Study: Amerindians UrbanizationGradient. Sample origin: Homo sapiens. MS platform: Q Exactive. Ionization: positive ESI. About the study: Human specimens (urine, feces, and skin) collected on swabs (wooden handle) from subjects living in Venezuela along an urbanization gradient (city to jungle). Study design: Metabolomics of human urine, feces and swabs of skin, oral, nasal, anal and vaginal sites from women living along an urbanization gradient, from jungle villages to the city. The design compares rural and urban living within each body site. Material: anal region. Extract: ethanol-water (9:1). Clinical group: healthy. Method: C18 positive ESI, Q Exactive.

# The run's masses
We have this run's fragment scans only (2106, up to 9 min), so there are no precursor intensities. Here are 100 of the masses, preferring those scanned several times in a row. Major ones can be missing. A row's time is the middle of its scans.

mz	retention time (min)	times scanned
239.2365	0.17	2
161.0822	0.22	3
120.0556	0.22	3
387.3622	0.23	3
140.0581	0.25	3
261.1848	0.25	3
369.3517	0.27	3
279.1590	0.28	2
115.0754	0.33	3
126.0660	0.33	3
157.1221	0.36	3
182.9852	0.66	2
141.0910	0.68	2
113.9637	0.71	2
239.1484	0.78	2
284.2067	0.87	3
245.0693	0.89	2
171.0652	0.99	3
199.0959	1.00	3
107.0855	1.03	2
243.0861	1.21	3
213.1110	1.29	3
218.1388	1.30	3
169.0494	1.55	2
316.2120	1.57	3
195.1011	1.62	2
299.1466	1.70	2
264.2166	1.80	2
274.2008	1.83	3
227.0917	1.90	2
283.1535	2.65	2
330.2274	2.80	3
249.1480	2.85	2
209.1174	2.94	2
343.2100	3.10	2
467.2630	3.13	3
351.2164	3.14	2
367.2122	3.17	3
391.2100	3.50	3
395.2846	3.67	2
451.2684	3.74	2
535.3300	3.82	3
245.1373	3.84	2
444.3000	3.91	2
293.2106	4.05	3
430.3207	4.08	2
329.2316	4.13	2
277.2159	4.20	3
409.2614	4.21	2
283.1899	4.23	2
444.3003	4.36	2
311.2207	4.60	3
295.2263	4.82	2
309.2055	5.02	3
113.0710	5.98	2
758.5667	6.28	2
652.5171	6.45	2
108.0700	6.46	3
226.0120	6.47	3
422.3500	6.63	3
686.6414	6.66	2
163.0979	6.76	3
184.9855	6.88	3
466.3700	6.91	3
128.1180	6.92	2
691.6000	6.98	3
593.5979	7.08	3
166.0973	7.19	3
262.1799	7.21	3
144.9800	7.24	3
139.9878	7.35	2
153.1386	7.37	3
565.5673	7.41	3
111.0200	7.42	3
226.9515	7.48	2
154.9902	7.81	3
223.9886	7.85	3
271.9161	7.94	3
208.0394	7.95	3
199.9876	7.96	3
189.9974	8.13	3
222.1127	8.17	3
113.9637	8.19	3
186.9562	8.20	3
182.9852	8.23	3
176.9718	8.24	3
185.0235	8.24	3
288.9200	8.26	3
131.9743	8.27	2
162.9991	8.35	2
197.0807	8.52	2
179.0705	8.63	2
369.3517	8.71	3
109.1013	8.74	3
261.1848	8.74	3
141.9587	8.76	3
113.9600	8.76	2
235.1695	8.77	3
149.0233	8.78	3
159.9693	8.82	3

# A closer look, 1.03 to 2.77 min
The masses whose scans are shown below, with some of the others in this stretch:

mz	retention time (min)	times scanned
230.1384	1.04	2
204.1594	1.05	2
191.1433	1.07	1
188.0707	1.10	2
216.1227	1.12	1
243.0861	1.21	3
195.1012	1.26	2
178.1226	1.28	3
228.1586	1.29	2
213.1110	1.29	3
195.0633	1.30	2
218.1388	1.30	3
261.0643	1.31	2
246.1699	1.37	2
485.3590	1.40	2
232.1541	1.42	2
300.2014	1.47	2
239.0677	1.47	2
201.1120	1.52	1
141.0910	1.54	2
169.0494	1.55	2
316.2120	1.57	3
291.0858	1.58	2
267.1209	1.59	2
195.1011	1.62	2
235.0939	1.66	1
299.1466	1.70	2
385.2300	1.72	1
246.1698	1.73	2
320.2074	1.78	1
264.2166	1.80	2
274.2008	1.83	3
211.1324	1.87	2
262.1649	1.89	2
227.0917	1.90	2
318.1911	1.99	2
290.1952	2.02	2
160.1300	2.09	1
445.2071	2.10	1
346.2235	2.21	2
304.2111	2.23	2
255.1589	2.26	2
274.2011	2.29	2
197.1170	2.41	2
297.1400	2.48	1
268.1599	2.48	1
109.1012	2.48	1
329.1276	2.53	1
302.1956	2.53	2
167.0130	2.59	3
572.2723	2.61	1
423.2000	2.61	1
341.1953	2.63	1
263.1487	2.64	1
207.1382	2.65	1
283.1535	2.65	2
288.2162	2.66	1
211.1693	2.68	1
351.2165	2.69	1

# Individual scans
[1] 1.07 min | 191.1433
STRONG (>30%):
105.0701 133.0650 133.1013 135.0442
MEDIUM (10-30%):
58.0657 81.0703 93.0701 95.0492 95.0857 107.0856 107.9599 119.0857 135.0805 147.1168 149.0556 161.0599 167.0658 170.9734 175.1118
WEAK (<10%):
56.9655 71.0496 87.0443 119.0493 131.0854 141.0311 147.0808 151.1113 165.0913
Ion formula C13H19O+; adduct and structure open.

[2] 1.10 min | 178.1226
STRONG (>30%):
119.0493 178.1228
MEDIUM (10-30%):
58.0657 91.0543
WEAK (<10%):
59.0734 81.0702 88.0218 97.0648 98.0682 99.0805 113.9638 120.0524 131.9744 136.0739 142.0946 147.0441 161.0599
Assigned ions: 119.0493 C8H7O+, 91.0543 C7H7+, 58.0657 C3H8N+. Ion formula C11H16NO+; adduct and structure open.
Ranked candidates for C11H16NO [M]+:
  (3-formylphenyl)methyl-trimethylazanium, C[N+](C)(C)Cc1cccc(C=O)c1 (30%)
  (2-formylphenyl)methyl-trimethylazanium, C[N+](C)(C)Cc1ccccc1C=O (27%)
  trimethyl(phenacyl)azanium, C[N+](C)(C)CC(=O)c1ccccc1 (16%)
  (4-formylphenyl)methyl-trimethylazanium, C[N+](C)(C)Cc1ccc(C=O)cc1 (4%)
  not listed (23%)

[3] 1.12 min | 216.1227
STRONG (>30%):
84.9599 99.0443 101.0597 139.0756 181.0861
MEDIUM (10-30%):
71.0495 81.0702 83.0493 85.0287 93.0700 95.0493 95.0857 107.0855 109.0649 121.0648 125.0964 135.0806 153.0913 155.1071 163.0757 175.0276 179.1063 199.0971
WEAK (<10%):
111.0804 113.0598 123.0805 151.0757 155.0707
Assigned ions: 181.0861 C10H13O3+, 139.0756 C8H11O2+, 101.0597 C5H9O2+, 99.0443 C5H7O2+. Ion formula C10H18NO4+; adduct and structure open.

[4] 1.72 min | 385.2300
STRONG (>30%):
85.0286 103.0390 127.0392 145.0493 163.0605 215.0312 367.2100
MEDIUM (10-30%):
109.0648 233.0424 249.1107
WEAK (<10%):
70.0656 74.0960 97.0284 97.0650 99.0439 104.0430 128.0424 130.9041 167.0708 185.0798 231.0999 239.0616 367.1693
Fragments with one fitting formula: 103.0390 C4H7O3+, 85.0286 C4H5O2+, 70.0656 C4H8N+.

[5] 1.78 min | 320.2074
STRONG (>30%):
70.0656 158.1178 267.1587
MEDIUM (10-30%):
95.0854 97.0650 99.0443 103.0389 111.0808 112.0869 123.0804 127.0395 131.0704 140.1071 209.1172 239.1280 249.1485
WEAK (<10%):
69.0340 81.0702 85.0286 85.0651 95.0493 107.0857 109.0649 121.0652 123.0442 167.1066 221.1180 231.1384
Tentative composition C15H30NO6+. This scan alone may not settle the call.

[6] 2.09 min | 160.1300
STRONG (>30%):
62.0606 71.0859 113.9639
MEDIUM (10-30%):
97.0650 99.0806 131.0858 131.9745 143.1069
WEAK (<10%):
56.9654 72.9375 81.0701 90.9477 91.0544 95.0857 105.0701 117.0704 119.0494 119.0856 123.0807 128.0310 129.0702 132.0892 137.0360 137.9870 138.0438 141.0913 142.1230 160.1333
No confident match or formula.

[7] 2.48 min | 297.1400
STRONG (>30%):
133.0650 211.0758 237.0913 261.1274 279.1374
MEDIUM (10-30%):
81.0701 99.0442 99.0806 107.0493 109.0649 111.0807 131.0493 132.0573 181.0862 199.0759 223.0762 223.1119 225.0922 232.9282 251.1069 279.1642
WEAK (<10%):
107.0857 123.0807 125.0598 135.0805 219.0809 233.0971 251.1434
Fragments with one fitting formula: 107.0857 C8H11+, 81.0701 C6H9+.

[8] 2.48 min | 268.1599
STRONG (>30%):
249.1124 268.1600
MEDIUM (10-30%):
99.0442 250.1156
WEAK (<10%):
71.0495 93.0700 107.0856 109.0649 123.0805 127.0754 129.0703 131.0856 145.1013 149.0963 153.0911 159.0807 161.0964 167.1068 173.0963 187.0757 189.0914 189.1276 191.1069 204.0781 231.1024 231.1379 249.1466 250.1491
Unknown.

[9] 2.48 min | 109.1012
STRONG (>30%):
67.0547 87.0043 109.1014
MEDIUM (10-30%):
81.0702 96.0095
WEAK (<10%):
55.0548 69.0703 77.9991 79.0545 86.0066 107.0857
Losses from the precursor: C2H4 to 81.0702, C3H6 to 67.0547. Fragments: 81.0702 C6H9+, 79.0545 C6H7+, 67.0547 C5H7+, 55.0548 C4H7+. Ion formula C8H13+; adduct and structure open.

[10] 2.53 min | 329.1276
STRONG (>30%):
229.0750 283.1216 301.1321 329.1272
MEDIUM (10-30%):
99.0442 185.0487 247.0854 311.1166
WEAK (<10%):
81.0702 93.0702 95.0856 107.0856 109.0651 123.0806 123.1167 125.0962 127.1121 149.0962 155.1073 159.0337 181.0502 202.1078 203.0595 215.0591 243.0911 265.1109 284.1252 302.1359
Reads as metal adduct ion. This scan alone may not settle the call.

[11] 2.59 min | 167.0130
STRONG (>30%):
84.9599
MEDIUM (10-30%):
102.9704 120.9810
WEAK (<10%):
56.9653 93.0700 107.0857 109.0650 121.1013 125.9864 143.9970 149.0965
Reads as inorganic or metal-containing ion.

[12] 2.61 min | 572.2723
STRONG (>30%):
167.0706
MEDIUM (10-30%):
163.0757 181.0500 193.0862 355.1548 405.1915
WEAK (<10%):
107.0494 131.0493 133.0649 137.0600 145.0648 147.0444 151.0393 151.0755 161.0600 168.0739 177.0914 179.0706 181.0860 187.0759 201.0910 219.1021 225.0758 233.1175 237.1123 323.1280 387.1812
Fragments: 405.1915 C22H29O7+, 193.0862 C11H13O3+, 167.0706 C9H11O3+, 163.0757 C10H11O2+. [M+NH4]+ of C27H38O12; a weak lead is Ssioriside, COc1cc(CC(CO)C(COC2OCC(O)C(O)C2O)Cc2cc(OC)c(O)c(OC)c2)cc(OC)c1O or something close to it.

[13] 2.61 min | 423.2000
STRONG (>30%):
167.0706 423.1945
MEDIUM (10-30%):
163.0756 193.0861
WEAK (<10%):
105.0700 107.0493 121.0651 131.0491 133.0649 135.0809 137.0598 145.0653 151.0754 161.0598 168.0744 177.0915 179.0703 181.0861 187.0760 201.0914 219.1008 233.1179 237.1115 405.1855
Assigned ions: 193.0861 C11H13O3+, 167.0706 C9H11O3+, 163.0756 C10H11O2+. Tentatively 5,5'-Dimethoxysecoisolariciresinol, COc1cc(CC(CO)C(CO)Cc2cc(OC)c(O)c(OC)c2)cc(OC)c1O (C22H30O8, [M+H]+).
Ranked candidates for C22H30O8 [M+H]+:
  5,5'-Dimethoxysecoisolariciresinol, COc1cc(CC(CO)C(CO)Cc2cc(OC)c(O)c(OC)c2)cc(OC)c1O (56%)
  COc1cc(CC(O)C(O)CC(O)CCc2cc(OC)c(O)c(OC)c2)ccc1O (4%)
  not listed (40%)

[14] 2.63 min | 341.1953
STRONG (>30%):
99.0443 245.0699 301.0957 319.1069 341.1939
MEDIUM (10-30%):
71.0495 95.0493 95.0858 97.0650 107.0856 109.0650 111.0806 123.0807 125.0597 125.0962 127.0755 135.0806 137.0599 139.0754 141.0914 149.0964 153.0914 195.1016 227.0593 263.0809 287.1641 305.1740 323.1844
Losses from the precursor: H2O to 323.1844, 2 H2O to 305.1740, 3 H2O to 287.1641. Fragments with one fitting formula: 141.0914 C8H13O2+, 107.0856 C8H11+, 95.0858 C7H11+, 71.0495 C4H7O+.

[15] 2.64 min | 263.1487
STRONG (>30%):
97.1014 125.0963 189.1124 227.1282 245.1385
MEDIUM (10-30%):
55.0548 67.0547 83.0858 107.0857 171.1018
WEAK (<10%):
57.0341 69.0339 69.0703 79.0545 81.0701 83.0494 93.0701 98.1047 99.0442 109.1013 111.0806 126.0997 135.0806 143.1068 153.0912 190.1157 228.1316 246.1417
Losses from the precursor: H2O to 245.1385, 2 H2O to 227.1282, C6H12O6 to 83.0858. Likely the lipid MG 9:1;O2 (C12H22O6, [M+H]+).

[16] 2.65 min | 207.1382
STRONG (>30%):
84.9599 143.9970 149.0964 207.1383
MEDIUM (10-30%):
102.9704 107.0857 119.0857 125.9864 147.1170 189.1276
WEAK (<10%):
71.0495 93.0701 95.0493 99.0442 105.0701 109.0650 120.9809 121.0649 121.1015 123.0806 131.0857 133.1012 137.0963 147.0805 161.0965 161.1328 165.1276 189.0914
Losses from the precursor: H2O to 189.1276, C2H2O to 165.1276, C2H4O2 to 147.1170. Fragment formulas: 189.1276 C13H17O+, 149.0964 C10H13O+, 147.1170 C11H15+, 119.0857 C9H11+. Ion formula C13H19O2+; adduct and structure open.

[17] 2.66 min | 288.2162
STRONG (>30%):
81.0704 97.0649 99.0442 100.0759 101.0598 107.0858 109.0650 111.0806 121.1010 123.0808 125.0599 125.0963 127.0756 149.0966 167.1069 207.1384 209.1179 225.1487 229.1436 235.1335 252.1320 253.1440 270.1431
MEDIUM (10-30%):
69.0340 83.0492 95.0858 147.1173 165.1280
Losses from the precursor: C3H9N to 229.1436. Tentative composition C15H30NO4+. This scan alone may not settle the call.

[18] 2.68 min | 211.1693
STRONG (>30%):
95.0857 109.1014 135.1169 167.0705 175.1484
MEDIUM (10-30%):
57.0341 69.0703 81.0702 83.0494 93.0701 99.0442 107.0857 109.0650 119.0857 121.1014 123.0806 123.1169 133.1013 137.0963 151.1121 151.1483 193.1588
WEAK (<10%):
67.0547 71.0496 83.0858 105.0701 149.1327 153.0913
Losses from the precursor: H2O to 193.1588, 2 H2O to 175.1484, C2H4O2 to 151.1483. Peaks explained: 175.1484 C13H19+, 135.1169 C10H15+, 109.1014 C8H13+, 95.0857 C7H11+. Ion C13H23O2+, likely [M+H]+ of C13H22O2; structure open.

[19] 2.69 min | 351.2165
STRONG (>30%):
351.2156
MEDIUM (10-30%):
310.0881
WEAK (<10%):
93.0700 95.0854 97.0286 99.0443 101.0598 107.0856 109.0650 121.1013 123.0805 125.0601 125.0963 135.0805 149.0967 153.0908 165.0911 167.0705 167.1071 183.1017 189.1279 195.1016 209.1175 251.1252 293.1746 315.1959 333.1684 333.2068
Losses from the precursor: H2O to 333.2068, 2 H2O to 315.1959. Ion formula C20H31O5+; adduct and structure open. This scan alone may not settle the call.

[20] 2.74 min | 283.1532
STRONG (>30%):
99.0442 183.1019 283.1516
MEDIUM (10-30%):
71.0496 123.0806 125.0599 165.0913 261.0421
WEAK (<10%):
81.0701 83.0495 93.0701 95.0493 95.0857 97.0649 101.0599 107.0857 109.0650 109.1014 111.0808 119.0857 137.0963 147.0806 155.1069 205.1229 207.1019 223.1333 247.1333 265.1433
Losses from the precursor: H2O to 265.1433, C6H10O4 to 137.0963. Candidate ion formulas, none certain: C15H23O5+ 0.87. Under C15H23O5+: peaks explained: 183.1019 C10H15O3+, 165.0913 C10H13O2+, 99.0442 C5H7O2+, 71.0496 C4H7O+.

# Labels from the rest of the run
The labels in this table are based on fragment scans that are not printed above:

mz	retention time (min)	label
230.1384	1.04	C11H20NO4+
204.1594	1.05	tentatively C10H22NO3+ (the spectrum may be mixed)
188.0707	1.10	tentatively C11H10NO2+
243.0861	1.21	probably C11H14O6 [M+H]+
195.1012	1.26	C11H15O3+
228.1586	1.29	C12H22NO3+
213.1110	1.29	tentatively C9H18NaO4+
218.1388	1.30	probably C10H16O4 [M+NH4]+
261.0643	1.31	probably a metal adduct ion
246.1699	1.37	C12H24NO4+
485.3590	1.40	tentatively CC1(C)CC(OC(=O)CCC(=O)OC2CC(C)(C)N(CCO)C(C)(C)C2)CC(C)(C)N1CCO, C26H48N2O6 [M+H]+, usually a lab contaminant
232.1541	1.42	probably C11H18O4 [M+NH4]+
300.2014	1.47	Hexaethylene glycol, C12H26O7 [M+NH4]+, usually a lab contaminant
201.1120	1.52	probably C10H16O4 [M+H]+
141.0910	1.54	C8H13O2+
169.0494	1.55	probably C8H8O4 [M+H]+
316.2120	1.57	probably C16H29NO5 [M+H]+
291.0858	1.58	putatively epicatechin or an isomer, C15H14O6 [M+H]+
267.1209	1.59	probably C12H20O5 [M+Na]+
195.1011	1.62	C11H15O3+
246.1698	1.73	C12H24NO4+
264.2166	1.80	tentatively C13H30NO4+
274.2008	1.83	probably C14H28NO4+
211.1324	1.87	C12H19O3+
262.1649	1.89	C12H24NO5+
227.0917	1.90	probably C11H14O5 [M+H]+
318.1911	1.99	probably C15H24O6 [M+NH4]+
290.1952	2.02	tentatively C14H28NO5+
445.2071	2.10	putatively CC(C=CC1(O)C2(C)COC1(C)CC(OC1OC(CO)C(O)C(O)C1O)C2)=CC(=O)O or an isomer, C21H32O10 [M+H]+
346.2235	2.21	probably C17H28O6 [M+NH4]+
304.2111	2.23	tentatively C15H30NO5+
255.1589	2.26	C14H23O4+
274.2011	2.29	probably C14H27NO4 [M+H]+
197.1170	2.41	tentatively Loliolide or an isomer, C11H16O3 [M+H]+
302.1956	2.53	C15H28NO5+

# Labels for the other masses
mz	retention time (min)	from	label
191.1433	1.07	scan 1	C13H19O+
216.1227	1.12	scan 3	C10H18NO4+
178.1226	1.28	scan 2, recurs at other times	C11H16NO+ (perhaps background, or a peak's tail)
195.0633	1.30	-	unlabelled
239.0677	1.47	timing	probably [M+K]+ of the molecule that gives 201.1120 (C10H16O4)
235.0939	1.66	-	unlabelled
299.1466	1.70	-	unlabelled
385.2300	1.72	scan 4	unlabelled
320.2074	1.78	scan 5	tentatively C15H30NO6+
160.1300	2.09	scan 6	unlabelled
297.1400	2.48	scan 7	unlabelled
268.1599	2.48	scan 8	unlabelled
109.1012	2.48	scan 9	probably C8H13+
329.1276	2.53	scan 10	probably a metal adduct ion
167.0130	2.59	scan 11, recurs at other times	probably an inorganic or metal-containing ion (perhaps background, or a peak's tail)
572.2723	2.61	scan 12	tentatively Ssioriside or an isomer, C27H38O12 [M+NH4]+
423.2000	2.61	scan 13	tentatively 5,5'-Dimethoxysecoisolariciresinol, C22H30O8 [M+H]+
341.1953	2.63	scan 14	unlabelled
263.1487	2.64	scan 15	likely MG 9:1;O2, C12H22O6 [M+H]+
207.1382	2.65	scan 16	probably C13H19O2+
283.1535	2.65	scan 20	unlabelled
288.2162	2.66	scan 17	tentatively C15H30NO4+
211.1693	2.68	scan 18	probably C13H22O2 [M+H]+
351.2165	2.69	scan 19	probably C20H31O5+

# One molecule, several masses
- At 1.52 min, 2 masses probably come from one molecule, C10H16O4: 201.1120 [M+H]+ and 239.0677 [M+K]+.